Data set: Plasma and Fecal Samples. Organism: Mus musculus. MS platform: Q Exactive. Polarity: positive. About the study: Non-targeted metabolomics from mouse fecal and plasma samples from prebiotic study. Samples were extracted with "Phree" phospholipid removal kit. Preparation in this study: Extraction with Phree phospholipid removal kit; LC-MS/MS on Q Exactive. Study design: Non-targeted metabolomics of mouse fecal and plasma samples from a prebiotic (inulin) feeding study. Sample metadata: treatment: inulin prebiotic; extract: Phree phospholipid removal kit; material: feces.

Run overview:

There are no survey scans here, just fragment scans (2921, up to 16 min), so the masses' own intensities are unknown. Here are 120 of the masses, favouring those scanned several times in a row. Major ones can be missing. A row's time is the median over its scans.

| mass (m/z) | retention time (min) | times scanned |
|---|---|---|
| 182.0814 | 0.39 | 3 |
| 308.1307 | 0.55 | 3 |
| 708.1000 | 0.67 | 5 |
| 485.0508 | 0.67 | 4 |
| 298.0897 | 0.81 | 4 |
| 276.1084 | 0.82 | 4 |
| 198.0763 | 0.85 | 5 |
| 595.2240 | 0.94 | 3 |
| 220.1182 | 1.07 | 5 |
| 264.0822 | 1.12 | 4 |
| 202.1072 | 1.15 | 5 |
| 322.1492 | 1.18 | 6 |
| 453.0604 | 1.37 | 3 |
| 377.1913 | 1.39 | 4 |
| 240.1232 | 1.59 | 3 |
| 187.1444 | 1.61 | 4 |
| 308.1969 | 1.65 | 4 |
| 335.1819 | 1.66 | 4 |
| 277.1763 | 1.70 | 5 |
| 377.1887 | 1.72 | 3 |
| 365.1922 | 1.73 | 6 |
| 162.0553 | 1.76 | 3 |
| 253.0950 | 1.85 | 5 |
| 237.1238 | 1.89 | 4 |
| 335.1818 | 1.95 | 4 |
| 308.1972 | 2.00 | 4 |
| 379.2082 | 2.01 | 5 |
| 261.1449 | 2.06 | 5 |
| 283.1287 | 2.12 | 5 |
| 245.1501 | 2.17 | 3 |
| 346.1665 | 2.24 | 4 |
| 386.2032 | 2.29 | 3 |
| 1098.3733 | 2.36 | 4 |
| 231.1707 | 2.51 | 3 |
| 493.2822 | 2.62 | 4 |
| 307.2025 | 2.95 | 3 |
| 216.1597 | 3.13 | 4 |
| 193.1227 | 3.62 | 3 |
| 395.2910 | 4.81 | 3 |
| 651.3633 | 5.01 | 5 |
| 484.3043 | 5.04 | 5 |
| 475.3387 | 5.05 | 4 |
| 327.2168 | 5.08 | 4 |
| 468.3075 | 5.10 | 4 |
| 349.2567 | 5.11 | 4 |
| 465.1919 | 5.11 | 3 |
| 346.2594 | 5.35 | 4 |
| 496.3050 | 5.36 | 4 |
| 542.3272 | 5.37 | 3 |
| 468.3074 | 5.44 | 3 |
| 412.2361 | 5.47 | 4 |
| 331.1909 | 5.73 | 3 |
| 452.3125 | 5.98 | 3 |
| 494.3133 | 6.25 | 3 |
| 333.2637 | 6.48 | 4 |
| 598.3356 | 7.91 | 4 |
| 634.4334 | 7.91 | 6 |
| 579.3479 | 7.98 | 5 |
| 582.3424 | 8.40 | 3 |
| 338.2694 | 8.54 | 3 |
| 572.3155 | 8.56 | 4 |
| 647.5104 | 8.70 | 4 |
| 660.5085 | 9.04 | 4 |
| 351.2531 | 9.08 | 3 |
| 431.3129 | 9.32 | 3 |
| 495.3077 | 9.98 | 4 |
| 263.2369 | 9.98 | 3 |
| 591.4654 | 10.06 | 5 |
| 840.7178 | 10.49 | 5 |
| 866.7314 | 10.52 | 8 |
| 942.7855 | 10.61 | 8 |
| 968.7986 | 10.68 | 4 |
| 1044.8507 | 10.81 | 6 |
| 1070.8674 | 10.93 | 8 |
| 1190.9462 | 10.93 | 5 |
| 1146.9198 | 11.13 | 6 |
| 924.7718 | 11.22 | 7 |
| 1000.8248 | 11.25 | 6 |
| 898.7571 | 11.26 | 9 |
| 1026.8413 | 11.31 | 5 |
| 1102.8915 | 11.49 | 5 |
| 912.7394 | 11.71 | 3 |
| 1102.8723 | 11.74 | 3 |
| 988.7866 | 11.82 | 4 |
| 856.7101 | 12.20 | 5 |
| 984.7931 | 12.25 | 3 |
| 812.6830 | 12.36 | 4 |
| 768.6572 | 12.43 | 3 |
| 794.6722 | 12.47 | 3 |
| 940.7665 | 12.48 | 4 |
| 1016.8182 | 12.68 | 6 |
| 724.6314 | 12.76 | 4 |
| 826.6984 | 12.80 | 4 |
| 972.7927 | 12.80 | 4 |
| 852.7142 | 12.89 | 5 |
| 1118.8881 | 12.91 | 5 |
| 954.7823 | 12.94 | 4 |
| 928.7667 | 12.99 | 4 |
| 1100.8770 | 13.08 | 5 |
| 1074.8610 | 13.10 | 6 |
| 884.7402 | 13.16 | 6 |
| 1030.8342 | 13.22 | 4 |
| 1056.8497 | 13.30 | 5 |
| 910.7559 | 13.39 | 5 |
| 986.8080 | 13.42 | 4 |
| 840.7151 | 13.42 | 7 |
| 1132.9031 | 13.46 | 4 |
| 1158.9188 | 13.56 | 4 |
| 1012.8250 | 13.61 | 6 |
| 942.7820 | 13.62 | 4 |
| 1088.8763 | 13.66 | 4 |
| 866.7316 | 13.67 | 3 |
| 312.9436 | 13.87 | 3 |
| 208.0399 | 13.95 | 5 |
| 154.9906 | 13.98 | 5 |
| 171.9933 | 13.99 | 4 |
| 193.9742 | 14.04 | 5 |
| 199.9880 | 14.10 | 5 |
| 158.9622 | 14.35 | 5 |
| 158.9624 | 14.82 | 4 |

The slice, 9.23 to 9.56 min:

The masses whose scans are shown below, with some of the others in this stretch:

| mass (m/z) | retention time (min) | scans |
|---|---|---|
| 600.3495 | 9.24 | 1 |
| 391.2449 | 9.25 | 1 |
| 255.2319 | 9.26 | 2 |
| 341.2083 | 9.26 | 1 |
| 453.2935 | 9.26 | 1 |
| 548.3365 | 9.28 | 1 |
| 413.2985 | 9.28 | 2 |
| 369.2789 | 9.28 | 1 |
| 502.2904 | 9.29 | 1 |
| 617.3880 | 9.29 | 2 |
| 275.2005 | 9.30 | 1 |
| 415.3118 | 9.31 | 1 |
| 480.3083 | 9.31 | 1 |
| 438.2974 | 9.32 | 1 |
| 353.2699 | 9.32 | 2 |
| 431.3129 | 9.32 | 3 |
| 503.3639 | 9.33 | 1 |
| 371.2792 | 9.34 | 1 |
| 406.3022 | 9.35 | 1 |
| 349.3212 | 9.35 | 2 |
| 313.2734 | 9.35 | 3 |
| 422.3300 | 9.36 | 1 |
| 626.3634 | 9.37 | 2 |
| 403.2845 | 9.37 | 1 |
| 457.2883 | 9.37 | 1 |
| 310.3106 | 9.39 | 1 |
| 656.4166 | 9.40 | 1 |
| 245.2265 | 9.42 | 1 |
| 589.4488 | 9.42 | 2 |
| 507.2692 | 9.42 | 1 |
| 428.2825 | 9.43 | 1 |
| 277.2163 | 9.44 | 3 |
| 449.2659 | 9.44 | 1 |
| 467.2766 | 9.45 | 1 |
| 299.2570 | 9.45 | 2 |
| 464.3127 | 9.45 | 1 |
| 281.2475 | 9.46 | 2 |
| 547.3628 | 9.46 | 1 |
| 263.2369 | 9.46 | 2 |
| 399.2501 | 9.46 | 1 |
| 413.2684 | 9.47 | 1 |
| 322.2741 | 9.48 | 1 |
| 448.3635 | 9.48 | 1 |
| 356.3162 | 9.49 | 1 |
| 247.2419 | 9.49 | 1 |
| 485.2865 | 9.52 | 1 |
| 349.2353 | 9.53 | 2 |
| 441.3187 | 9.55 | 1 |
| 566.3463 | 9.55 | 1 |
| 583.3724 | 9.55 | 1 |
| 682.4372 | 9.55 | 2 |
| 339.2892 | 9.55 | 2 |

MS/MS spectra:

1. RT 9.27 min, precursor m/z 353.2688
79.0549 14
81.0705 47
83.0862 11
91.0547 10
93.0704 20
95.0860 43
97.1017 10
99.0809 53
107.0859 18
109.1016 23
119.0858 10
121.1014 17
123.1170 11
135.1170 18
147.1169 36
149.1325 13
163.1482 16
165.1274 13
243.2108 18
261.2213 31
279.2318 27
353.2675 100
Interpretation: The ion is C21H37O4+.
Assigned peaks:
m/z 79.0549 C6H7+
m/z 81.0705 C6H9+
m/z 83.0862 C6H11+
m/z 91.0547 C7H7+
m/z 93.0704 C7H9+
m/z 95.0860 C7H11+
m/z 97.1017 C7H13+
m/z 99.0809 C6H11O+
m/z 107.0859 C8H11+
m/z 109.1016 C8H13+
m/z 119.0858 C9H11+
m/z 121.1014 C9H13+
m/z 123.1170 C9H15+
m/z 135.1170 C10H15+
m/z 147.1169 C11H15+
m/z 149.1325 C11H17+
m/z 163.1482 C12H19+ (C9H18O4 lost)
m/z 165.1274 C11H17O+ (C10H20O3 lost)
m/z 243.2108 C18H27+
m/z 261.2213 C18H29O+ (C3H8O3 lost)
m/z 279.2318 C18H31O2+ (C3H6O2 lost)
m/z 353.2675 precursor

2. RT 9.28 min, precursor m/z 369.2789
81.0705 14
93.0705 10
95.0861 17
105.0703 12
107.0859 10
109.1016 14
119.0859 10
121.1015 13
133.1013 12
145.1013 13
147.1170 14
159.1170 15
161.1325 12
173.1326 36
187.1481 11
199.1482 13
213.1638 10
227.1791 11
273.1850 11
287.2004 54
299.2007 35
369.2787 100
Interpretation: The ion is C25H37O2+.
Assigned peaks:
m/z 81.0705 C6H9+
m/z 93.0705 C7H9+
m/z 95.0861 C7H11+
m/z 105.0703 C8H9+
m/z 107.0859 C8H11+
m/z 109.1016 C8H13+
m/z 119.0859 C9H11+
m/z 121.1015 C9H13+
m/z 133.1013 C10H13+
m/z 145.1013 C11H13+
m/z 147.1170 C11H15+
m/z 159.1170 C12H15+
m/z 161.1325 C12H17+
m/z 173.1326 C13H17+ (C12H20O2 lost)
m/z 187.1481 C14H19+ (C11H18O2 lost)
m/z 199.1482 C15H19+ (C10H18O2 lost)
m/z 213.1638 C16H21+ (C9H16O2 lost)
m/z 227.1791 C17H23+ (C8H14O2 lost)
m/z 273.1850 C18H25O2+ (C7H12 lost)
m/z 287.2004 C19H27O2+ (C6H10 lost)
m/z 299.2007 C20H27O2+ (C5H10 lost)
m/z 369.2787 precursor

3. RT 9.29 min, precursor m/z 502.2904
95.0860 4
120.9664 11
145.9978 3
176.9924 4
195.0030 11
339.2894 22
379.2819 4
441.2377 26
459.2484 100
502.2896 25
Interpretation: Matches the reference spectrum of LPE 18:1: C23H46NO7P, ion [M+Na]+. Belongs to lysophosphatidylethanolamine.
Assigned peaks:
m/z 145.9978 C2H6NNaO3P+
m/z 176.9924 C3H7NaO5P+
m/z 195.0030 C3H9NaO6P+
m/z 379.2819 C21H40NaO4+ (C2H6NO3P lost)
m/z 441.2377 C21H39NaO6P+ (C2H7NO lost)
m/z 459.2484 C21H41NaO7P+ (C2H5N lost)
m/z 502.2896 precursor

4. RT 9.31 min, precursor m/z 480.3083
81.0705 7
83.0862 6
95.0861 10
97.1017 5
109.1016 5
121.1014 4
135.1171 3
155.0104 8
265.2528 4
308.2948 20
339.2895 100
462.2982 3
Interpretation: Comes out with scan 3, and the two masses fit one molecule, C23H46NO7P, as [M+Na]+ there and [M+H]+ here. Fragments are those of a lysophosphatidylethanolamine. Mass fits LPE 18:1, C23H46NO7P, as [M+H]+.
Assigned peaks:
m/z 81.0705 C6H9+
m/z 83.0862 C6H11+
m/z 95.0861 C7H11+
m/z 97.1017 C7H13+
m/z 109.1016 C8H13+
m/z 155.0104 C3H8O5P+
m/z 308.2948 C20H38NO+ (C3H9O6P lost)
m/z 339.2895 C21H39O3+ (C2H8NO4P lost)

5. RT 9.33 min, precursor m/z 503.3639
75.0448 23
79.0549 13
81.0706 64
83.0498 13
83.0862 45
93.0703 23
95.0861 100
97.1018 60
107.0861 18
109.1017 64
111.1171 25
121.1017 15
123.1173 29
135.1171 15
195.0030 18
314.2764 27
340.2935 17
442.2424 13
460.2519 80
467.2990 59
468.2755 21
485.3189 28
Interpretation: Low-mass fragments fit 135.1171 C10H15+, 123.1173 C9H15+, 121.1017 C9H13+, 111.1171 C8H15+, 109.1017 C8H13+, 107.0861 C8H11+, 97.1018 C7H13+, 95.0861 C7H11+, 93.0703 C7H9+, 83.0862 C6H11+, 83.0498 C5H7O+, 81.0706 C6H9+, 79.0549 C6H7+, 75.0448 C3H7O2+. No formula scored well. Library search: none.

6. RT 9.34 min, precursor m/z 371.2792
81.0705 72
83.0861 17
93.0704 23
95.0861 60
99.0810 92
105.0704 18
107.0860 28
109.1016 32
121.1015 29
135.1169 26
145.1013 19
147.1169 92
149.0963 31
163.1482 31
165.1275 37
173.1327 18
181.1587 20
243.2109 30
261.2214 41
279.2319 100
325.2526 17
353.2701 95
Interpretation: Likely the lipid MG 18:2;O (C21H38O5, [M+H]+).
Assigned peaks:
m/z 81.0705 C6H9+
m/z 83.0861 C6H11+
m/z 93.0704 C7H9+
m/z 95.0861 C7H11+
m/z 99.0810 C6H11O+
m/z 105.0704 C8H9+
m/z 107.0860 C8H11+
m/z 109.1016 C8H13+
m/z 121.1015 C9H13+
m/z 135.1169 C10H15+
m/z 145.1013 C11H13+
m/z 147.1169 C11H15+
m/z 149.0963 C10H13O+
m/z 163.1482 C12H19+
m/z 165.1275 C11H17O+
m/z 173.1327 C13H17+
m/z 181.1587 C12H21O+ (C9H18O4 lost)
m/z 243.2109 C18H27+
m/z 261.2214 C18H29O+
m/z 279.2319 C18H31O2+ (C3H8O3 lost)
m/z 353.2701 C21H37O4+ (H2O lost)

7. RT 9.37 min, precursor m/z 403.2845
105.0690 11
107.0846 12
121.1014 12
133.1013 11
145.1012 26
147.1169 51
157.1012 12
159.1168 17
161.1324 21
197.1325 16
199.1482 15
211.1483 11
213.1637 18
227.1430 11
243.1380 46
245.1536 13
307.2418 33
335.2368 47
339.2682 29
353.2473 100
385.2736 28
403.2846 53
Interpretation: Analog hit: methyl (3alpha)-3-hydroxy-12-oxocholan-24-oate | COC(=O)CCC(C)C1CCC2C3CCC4CC(O)CCC4(C)C3CC(=O)C12C | [M+H]+ | delta -2.0157 | -H2. That gives C25H38O4 ([M+H]+). Suggests two fewer hydrogens (one more ring or double bond). The link is tentative.
Assigned peaks:
m/z 121.1014 C9H13+
m/z 133.1013 C10H13+
m/z 145.1012 C11H13+
m/z 147.1169 C11H15+
m/z 157.1012 C12H13+
m/z 159.1168 C12H15+
m/z 161.1324 C12H17+
m/z 197.1325 C15H17+
m/z 199.1482 C15H19+
m/z 211.1483 C16H19+ (C9H20O4 lost)
m/z 213.1637 C16H21+ (C9H18O4 lost)
m/z 227.1430 C16H19O+ (C9H20O3 lost)
m/z 243.1380 C16H19O2+ (C9H20O2 lost)
m/z 245.1536 C16H21O2+ (C9H18O2 lost)
m/z 307.2418 C23H31+
m/z 335.2368 C24H31O+
m/z 353.2473 C24H33O2+
m/z 385.2736 C25H37O3+ (H2O lost)
m/z 403.2846 precursor

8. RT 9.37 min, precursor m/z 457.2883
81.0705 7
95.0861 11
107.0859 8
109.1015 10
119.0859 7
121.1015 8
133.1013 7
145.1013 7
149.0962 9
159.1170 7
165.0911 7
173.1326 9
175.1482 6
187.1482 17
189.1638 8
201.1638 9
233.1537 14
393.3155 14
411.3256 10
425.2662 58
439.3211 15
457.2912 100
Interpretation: Low-mass fragments fit 173.1326 C13H17+, 159.1170 C12H15+, 145.1013 C11H13+, 133.1013 C10H13+, 121.1015 C9H13+, 119.0859 C9H11+, 109.1015 C8H13+, 107.0859 C8H11+, 95.0861 C7H11+, 81.0705 C6H9+. No formula scored well. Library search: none.

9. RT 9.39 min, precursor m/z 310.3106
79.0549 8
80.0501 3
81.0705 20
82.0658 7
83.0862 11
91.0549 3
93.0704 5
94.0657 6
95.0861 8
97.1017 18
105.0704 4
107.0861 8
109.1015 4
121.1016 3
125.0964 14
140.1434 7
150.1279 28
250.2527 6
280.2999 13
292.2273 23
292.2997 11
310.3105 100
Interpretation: The ion is C20H40NO+.
Assigned peaks:
m/z 79.0549 C6H7+
m/z 80.0501 C5H6N+
m/z 81.0705 C6H9+
m/z 82.0658 C5H8N+
m/z 83.0862 C6H11+
m/z 91.0549 C7H7+
m/z 93.0704 C7H9+
m/z 94.0657 C6H8N+
m/z 95.0861 C7H11+
m/z 97.1017 C7H13+
m/z 105.0704 C8H9+
m/z 107.0861 C8H11+
m/z 109.1015 C8H13+
m/z 121.1016 C9H13+
m/z 125.0964 C8H13O+ (C12H27N lost)
m/z 140.1434 C9H18N+ (C11H22O lost)
m/z 150.1279 C10H16N+
m/z 250.2527 C17H32N+ (C3H8O lost)
m/z 280.2999 C19H38N+ (CH2O lost)
m/z 292.2997 C20H38N+ (H2O lost)
m/z 310.3105 precursor

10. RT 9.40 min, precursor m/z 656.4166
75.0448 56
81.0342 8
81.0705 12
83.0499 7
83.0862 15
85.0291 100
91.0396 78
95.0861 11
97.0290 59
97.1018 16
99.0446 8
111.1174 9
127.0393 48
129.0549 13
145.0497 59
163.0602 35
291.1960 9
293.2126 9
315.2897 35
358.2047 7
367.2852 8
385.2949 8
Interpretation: Low-mass fragments fit 129.0549 C6H9O3+, 127.0393 C6H7O3+, 111.1174 C8H15+, 99.0446 C5H7O2+, 97.1018 C7H13+, 97.0290 C5H5O2+, 95.0861 C7H11+, 91.0396 C3H7O3+, 85.0291 C4H5O2+, 83.0862 C6H11+, 83.0499 C5H7O+, 81.0705 C6H9+, 81.0342 C5H5O+, 75.0448 C3H7O2+. Candidate ion formulas, none certain: C38H58NO8+, score 0.48. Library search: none.

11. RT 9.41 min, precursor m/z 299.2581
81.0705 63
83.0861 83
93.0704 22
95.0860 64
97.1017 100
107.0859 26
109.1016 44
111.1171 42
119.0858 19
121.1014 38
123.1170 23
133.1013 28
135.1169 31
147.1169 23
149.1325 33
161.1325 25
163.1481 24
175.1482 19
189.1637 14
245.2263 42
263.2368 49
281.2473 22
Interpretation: The ion is C18H35O3+.
Assigned peaks:
m/z 81.0705 C6H9+
m/z 83.0861 C6H11+
m/z 93.0704 C7H9+
m/z 95.0860 C7H11+
m/z 97.1017 C7H13+
m/z 107.0859 C8H11+
m/z 109.1016 C8H13+ (C10H22O3 lost)
m/z 111.1171 C8H15+ (C10H20O3 lost)
m/z 119.0858 C9H11+
m/z 121.1014 C9H13+
m/z 123.1170 C9H15+ (C9H20O3 lost)
m/z 133.1013 C10H13+
m/z 135.1169 C10H15+
m/z 147.1169 C11H15+
m/z 149.1325 C11H17+
m/z 161.1325 C12H17+
m/z 163.1481 C12H19+
m/z 245.2263 C18H29+ (3 H2O lost)
m/z 263.2368 C18H31O+ (2 H2O lost)
m/z 281.2473 C18H33O2+ (H2O lost)

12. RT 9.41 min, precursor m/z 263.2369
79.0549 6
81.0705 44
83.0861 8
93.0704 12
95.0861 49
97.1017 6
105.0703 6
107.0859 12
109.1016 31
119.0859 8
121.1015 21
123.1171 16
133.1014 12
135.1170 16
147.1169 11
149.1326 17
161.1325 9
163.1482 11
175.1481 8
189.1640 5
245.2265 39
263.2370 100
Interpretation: The ion is C18H31O+. Class: Fatty Acyls.
Assigned peaks:
m/z 79.0549 C6H7+ (C12H24O lost)
m/z 81.0705 C6H9+ (C12H22O lost)
m/z 83.0861 C6H11+ (C12H20O lost)
m/z 93.0704 C7H9+ (C11H22O lost)
m/z 95.0861 C7H11+ (C11H20O lost)
m/z 97.1017 C7H13+ (C11H18O lost)
m/z 105.0703 C8H9+ (C10H22O lost)
m/z 107.0859 C8H11+ (C10H20O lost)
m/z 109.1016 C8H13+ (C10H18O lost)
m/z 119.0859 C9H11+ (C9H20O lost)
m/z 121.1015 C9H13+ (C9H18O lost)
m/z 123.1171 C9H15+ (C9H16O lost)
m/z 133.1014 C10H13+ (C8H18O lost)
m/z 135.1170 C10H15+ (C8H16O lost)
m/z 147.1169 C11H15+ (C7H16O lost)
m/z 149.1326 C11H17+ (C7H14O lost)
m/z 161.1325 C12H17+ (C6H14O lost)
m/z 163.1482 C12H19+ (C6H12O lost)
m/z 175.1481 C13H19+ (C5H12O lost)
m/z 189.1640 C14H21+ (C4H10O lost)
m/z 245.2265 C18H29+ (H2O lost)
m/z 263.2370 precursor

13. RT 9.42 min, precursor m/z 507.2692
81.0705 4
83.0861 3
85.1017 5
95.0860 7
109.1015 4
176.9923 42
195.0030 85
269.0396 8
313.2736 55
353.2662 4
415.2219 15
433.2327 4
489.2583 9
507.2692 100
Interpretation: Lipid LPG 16:0 (C22H45O9P, [M+Na]+); chains and positions are not fixed.
Assigned peaks:
m/z 81.0705 C6H9+
m/z 85.1017 C6H13+
m/z 95.0860 C7H11+
m/z 109.1015 C8H13+
m/z 176.9923 C3H7NaO5P+
m/z 195.0030 C3H9NaO6P+
m/z 313.2736 C19H37O3+ (C3H8NaO6P lost)
m/z 353.2662 C19H38NaO4+ (C3H7O5P lost)
m/z 415.2219 C19H37NaO6P+ (C3H8O3 lost)
m/z 433.2327 C19H39NaO7P+ (C3H6O2 lost)
m/z 489.2583 C22H43NaO8P+ (H2O lost)
m/z 507.2692 precursor

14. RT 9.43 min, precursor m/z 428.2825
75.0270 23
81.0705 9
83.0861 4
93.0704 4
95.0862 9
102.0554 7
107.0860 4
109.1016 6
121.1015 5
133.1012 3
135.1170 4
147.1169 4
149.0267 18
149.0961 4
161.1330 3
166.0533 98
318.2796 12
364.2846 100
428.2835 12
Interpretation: Likely formula C23H41NO4S ([M+H]+, ion C23H42NO4S+). Class: Carboxylic acids and derivatives.
Assigned peaks:
m/z 75.0270 C3H7S+
m/z 81.0705 C6H9+
m/z 93.0704 C7H9+
m/z 95.0862 C7H11+
m/z 102.0554 C4H8NO2+
m/z 109.1016 C8H13+
m/z 121.1015 C9H13+
m/z 147.1169 C11H15+
m/z 149.0267 C5H9O3S+
m/z 149.0961 C10H13O+
m/z 166.0533 C5H12NO3S+
m/z 318.2796 C21H36NO+ (C2H6O3S lost)
m/z 364.2846 C22H38NO3+ (CH4OS lost)
m/z 428.2835 precursor

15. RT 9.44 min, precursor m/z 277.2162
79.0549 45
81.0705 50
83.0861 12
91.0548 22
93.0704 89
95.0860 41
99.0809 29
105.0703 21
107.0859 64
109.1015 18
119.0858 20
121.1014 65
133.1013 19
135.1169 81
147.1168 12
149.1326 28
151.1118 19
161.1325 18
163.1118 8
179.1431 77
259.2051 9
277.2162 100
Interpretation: The ion is C18H29O2+. May be an in-source fragment.
Assigned peaks:
m/z 79.0549 C6H7+ (C12H22O2 lost)
m/z 81.0705 C6H9+ (C12H20O2 lost)
m/z 83.0861 C6H11+ (C12H18O2 lost)
m/z 91.0548 C7H7+ (C11H22O2 lost)
m/z 93.0704 C7H9+ (C11H20O2 lost)
m/z 95.0860 C7H11+ (C11H18O2 lost)
m/z 99.0809 C6H11O+ (C12H18O lost)
m/z 105.0703 C8H9+ (C10H20O2 lost)
m/z 107.0859 C8H11+ (C10H18O2 lost)
m/z 109.1015 C8H13+ (C10H16O2 lost)
m/z 119.0858 C9H11+ (C9H18O2 lost)
m/z 121.1014 C9H13+ (C9H16O2 lost)
m/z 133.1013 C10H13+ (C8H16O2 lost)
m/z 135.1169 C10H15+ (C8H14O2 lost)
m/z 147.1168 C11H15+ (C7H14O2 lost)
m/z 149.1326 C11H17+ (C7H12O2 lost)
m/z 151.1118 C10H15O+ (C8H14O lost)
m/z 161.1325 C12H17+ (C6H12O2 lost)
m/z 163.1118 C11H15O+ (C7H14O lost)
m/z 179.1431 C12H19O+ (C6H10O lost)
m/z 259.2051 C18H27O+ (H2O lost)
m/z 277.2162 precursor

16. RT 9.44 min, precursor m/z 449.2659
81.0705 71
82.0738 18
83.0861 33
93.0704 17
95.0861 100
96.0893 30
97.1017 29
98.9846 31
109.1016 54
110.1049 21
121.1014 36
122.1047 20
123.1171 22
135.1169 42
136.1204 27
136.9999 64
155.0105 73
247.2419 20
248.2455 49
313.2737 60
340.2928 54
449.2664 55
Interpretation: Best ion formula, uncertain: C20H43NaO7P+. This ion alone may not settle the call.
Assigned peaks:
m/z 81.0705 C6H9+
m/z 83.0861 C6H11+
m/z 93.0704 C7H9+
m/z 95.0861 C7H11+
m/z 97.1017 C7H13+
m/z 109.1016 C8H13+
m/z 121.1014 C9H13+
m/z 123.1171 C9H15+
m/z 135.1169 C10H15+
m/z 247.2419 C18H31+
m/z 313.2737 C19H37O3+
m/z 449.2664 precursor

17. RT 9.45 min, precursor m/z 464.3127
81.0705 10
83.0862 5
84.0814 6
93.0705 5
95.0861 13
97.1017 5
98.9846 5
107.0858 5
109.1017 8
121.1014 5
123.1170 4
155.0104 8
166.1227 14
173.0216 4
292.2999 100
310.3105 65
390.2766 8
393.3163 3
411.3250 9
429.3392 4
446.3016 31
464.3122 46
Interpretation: C23H46NO6P, seen as [M+H]+: LPE O-18:2. Compound class: ether lysophosphatidylethanolamine.
Assigned peaks:
m/z 81.0705 C6H9+
m/z 83.0862 C6H11+
m/z 84.0814 C5H10N+
m/z 93.0705 C7H9+
m/z 95.0861 C7H11+
m/z 97.1017 C7H13+
m/z 98.9846 H4O4P+
m/z 107.0858 C8H11+
m/z 109.1017 C8H13+
m/z 121.1014 C9H13+
m/z 123.1170 C9H15+
m/z 155.0104 C3H8O5P+
m/z 292.2999 C20H38N+ (C3H9O6P lost)
m/z 310.3105 C20H40NO+ (C3H7O5P lost)
m/z 390.2766 C20H41NO4P+ (C3H6O2 lost)
m/z 464.3122 precursor

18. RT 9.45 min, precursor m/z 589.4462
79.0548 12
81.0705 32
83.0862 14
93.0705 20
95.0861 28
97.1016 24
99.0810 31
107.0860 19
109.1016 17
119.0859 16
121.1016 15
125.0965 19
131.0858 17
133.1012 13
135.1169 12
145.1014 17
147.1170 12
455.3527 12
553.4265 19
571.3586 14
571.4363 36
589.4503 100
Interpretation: Best ion formula, uncertain: C36H61O6+. This ion alone may not settle the call.
Assigned peaks:
m/z 79.0548 C6H7+
m/z 81.0705 C6H9+
m/z 83.0862 C6H11+
m/z 93.0705 C7H9+
m/z 95.0861 C7H11+
m/z 97.1016 C7H13+
m/z 99.0810 C6H11O+
m/z 107.0860 C8H11+
m/z 109.1016 C8H13+
m/z 119.0859 C9H11+
m/z 121.1016 C9H13+
m/z 125.0965 C8H13O+
m/z 131.0858 C10H11+
m/z 133.1012 C10H13+
m/z 135.1169 C10H15+
m/z 145.1014 C11H13+
m/z 147.1170 C11H15+
m/z 455.3527 C30H47O3+ (C6H14O3 lost)
m/z 553.4265 C36H57O4+ (2 H2O lost)
m/z 571.4363 C36H59O5+ (H2O lost)
m/z 589.4503 precursor

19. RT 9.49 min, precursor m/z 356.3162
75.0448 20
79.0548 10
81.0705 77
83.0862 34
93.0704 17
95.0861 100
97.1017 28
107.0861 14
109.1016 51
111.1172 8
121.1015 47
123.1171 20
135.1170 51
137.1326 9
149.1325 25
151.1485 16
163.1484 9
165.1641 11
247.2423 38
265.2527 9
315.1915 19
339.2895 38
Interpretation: The ion is C21H42NO3+.
Assigned peaks:
m/z 75.0448 C3H7O2+
m/z 79.0548 C6H7+
m/z 81.0705 C6H9+
m/z 83.0862 C6H11+
m/z 93.0704 C7H9+
m/z 95.0861 C7H11+
m/z 97.1017 C7H13+
m/z 107.0861 C8H11+
m/z 109.1016 C8H13+
m/z 111.1172 C8H15+
m/z 121.1015 C9H13+
m/z 123.1171 C9H15+
m/z 135.1170 C10H15+
m/z 137.1326 C10H17+
m/z 149.1325 C11H17+
m/z 151.1485 C11H19+
m/z 163.1484 C12H19+
m/z 165.1641 C12H21+ (C9H21NO3 lost)
m/z 247.2423 C18H31+
m/z 265.2527 C18H33O+ (C3H9NO2 lost)
m/z 339.2895 C21H39O3+ (NH3 lost)

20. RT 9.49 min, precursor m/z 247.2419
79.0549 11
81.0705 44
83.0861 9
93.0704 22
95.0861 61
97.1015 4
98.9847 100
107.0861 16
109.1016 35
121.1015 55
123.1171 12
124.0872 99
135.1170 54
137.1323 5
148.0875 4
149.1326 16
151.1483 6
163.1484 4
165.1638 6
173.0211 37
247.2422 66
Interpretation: The ion is C18H31+.
Assigned peaks:
m/z 79.0549 C6H7+ (C12H24 lost)
m/z 81.0705 C6H9+ (C12H22 lost)
m/z 83.0861 C6H11+ (C12H20 lost)
m/z 93.0704 C7H9+ (C11H22 lost)
m/z 95.0861 C7H11+ (C11H20 lost)
m/z 107.0861 C8H11+ (C10H20 lost)
m/z 109.1016 C8H13+ (C10H18 lost)
m/z 121.1015 C9H13+ (C9H18 lost)
m/z 123.1171 C9H15+ (C9H16 lost)
m/z 135.1170 C10H15+ (C8H16 lost)
m/z 137.1323 C10H17+ (C8H14 lost)
m/z 149.1326 C11H17+ (C7H14 lost)
m/z 151.1483 C11H19+ (C7H12 lost)
m/z 163.1484 C12H19+ (C6H12 lost)
m/z 165.1638 C12H21+ (C6H10 lost)
m/z 247.2422 precursor

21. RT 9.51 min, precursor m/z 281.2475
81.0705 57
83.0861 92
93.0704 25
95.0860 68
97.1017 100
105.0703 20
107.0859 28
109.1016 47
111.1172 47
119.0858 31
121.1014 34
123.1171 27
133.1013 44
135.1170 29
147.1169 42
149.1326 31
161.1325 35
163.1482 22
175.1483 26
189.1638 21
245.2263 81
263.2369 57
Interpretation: The ion is C18H33O2+. Class: Fatty Acyls.
Assigned peaks:
m/z 81.0705 C6H9+
m/z 83.0861 C6H11+ (C12H22O2 lost)
m/z 93.0704 C7H9+ (C11H24O2 lost)
m/z 95.0860 C7H11+ (C11H22O2 lost)
m/z 97.1017 C7H13+ (C11H20O2 lost)
m/z 105.0703 C8H9+
m/z 107.0859 C8H11+ (C10H22O2 lost)
m/z 109.1016 C8H13+ (C10H20O2 lost)
m/z 111.1172 C8H15+ (C10H18O2 lost)
m/z 119.0858 C9H11+
m/z 121.1014 C9H13+ (C9H20O2 lost)
m/z 123.1171 C9H15+ (C9H18O2 lost)
m/z 133.1013 C10H13+
m/z 135.1170 C10H15+ (C8H18O2 lost)
m/z 147.1169 C11H15+
m/z 149.1326 C11H17+ (C7H16O2 lost)
m/z 163.1482 C12H19+ (C6H14O2 lost)
m/z 245.2263 C18H29+ (2 H2O lost)
m/z 263.2369 C18H31O+ (H2O lost)

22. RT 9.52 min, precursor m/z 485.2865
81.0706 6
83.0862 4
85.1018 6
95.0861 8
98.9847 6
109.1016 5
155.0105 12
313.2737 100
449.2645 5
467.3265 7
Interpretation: Level 3: C22H45O9P | [M+H]+ | LPG 16:0 or isomer. (lysophosphatidylglycerol).
Assigned peaks:
m/z 109.1016 C8H13+
m/z 155.0105 C3H8O5P+
m/z 313.2737 C19H37O3+ (C3H9O6P lost)

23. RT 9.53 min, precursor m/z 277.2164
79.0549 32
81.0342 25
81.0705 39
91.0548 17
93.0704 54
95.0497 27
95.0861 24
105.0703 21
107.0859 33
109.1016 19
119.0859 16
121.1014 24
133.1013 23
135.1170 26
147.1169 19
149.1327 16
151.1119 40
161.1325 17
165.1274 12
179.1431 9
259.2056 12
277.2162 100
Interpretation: The ion is C18H29O2+.
Assigned peaks:
m/z 79.0549 C6H7+ (C12H22O2 lost)
m/z 81.0342 C5H5O+ (C13H24O lost)
m/z 81.0705 C6H9+ (C12H20O2 lost)
m/z 91.0548 C7H7+ (C11H22O2 lost)
m/z 93.0704 C7H9+ (C11H20O2 lost)
m/z 95.0497 C6H7O+ (C12H22O lost)
m/z 95.0861 C7H11+ (C11H18O2 lost)
m/z 105.0703 C8H9+ (C10H20O2 lost)
m/z 107.0859 C8H11+ (C10H18O2 lost)
m/z 109.1016 C8H13+ (C10H16O2 lost)
m/z 119.0859 C9H11+ (C9H18O2 lost)
m/z 121.1014 C9H13+ (C9H16O2 lost)
m/z 133.1013 C10H13+ (C8H16O2 lost)
m/z 135.1170 C10H15+ (C8H14O2 lost)
m/z 147.1169 C11H15+ (C7H14O2 lost)
m/z 149.1327 C11H17+ (C7H12O2 lost)
m/z 151.1119 C10H15O+ (C8H14O lost)
m/z 161.1325 C12H17+ (C6H12O2 lost)
m/z 165.1274 C11H17O+ (C7H12O lost)
m/z 179.1431 C12H19O+ (C6H10O lost)
m/z 259.2056 C18H27O+ (H2O lost)
m/z 277.2162 precursor

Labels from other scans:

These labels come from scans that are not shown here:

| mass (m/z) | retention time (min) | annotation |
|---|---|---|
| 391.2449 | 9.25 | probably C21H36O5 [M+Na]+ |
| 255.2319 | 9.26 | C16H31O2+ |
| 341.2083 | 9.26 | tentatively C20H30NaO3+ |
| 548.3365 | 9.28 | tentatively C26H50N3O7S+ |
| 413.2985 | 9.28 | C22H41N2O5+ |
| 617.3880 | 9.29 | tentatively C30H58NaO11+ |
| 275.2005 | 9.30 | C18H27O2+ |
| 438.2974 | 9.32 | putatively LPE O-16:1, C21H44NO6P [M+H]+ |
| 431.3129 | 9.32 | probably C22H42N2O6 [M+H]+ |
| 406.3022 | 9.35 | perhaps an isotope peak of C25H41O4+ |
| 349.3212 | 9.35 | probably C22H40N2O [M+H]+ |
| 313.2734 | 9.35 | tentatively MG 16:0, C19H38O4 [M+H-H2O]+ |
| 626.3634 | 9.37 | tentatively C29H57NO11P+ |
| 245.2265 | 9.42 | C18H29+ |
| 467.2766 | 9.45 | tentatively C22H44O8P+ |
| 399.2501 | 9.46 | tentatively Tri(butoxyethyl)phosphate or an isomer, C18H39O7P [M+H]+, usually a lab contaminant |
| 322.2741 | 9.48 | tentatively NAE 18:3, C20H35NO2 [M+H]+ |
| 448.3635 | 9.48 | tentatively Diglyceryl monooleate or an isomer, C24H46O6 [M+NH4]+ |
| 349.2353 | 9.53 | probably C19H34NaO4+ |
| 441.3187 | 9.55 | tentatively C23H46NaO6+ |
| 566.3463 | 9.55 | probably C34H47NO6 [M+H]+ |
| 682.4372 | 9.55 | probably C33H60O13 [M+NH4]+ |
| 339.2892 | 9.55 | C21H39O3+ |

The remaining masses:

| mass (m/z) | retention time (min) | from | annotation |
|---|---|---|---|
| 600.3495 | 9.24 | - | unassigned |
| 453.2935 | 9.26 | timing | probably [M+Na]+ of the molecule that gives 431.3129 (C22H42N2O6) |
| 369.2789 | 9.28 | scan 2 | C25H37O2+ |
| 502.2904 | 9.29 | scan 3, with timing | probably [M+Na]+ of the molecule that gives 480.3083 (LPE 18:1) |
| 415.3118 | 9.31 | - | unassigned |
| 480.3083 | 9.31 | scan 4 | LPE 18:1, C23H46NO7P [M+H]+ |
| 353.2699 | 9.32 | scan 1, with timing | probably [M+H-H2O]+ of the molecule that gives 371.2792 (likely MG 18:2;O) |
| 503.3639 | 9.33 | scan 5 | unassigned |
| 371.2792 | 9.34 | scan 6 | likely MG 18:2;O, C21H38O5 [M+H]+ |
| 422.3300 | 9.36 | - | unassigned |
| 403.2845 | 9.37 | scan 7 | probably C25H38O4 [M+H]+ |
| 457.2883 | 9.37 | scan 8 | unassigned |
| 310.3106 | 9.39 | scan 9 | C20H40NO+ |
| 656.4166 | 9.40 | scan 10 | unassigned |
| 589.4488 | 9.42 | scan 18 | tentatively C36H61O6+ |
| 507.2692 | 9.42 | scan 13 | LPG 16:0, C22H45O9P [M+Na]+ |
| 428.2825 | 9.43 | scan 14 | probably C23H41NO4S [M+H]+ |
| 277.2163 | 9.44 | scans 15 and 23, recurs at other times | C18H29O2+ (perhaps background, or a peak's tail) |
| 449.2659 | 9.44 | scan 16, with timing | tentatively C20H43NaO7P+, though it may just be [M+H-2H2O]+ of the molecule that gives 485.2865 (tentatively LPG 16:0 or an isomer) |
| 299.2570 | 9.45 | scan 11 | C18H35O3+ |
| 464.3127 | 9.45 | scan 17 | putatively LPE O-18:2, C23H46NO6P [M+H]+ |
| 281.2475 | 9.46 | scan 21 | C18H33O2+ |
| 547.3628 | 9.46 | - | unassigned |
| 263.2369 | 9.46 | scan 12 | C18H31O+ |
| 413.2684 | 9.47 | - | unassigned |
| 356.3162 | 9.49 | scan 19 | C21H42NO3+ |
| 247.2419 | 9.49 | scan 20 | C18H31+ |
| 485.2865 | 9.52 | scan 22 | tentatively LPG 16:0 or an isomer, C22H45O9P [M+H]+ |
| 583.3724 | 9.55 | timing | probably [M+NH4]+ of the molecule that gives 566.3463 (C34H47NO6) |

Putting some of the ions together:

- At 9.31 min, 2 masses probably come from one molecule, LPE 18:1 (C23H46NO7P): 480.3083 [M+H]+ and 502.2904 [M+Na]+.
- At 9.32 min, 2 masses probably come from one molecule, C22H42N2O6: 431.3129 [M+H]+ and 453.2935 [M+Na]+.
- At 9.34 min, 2 masses probably come from one molecule, likely MG 18:2;O (C21H38O5): 371.2792 [M+H]+ and 353.2699 [M+H-H2O]+.
- At 9.55 min, 2 masses probably come from one molecule, C34H47NO6: 566.3463 [M+H]+ and 583.3724 [M+NH4]+.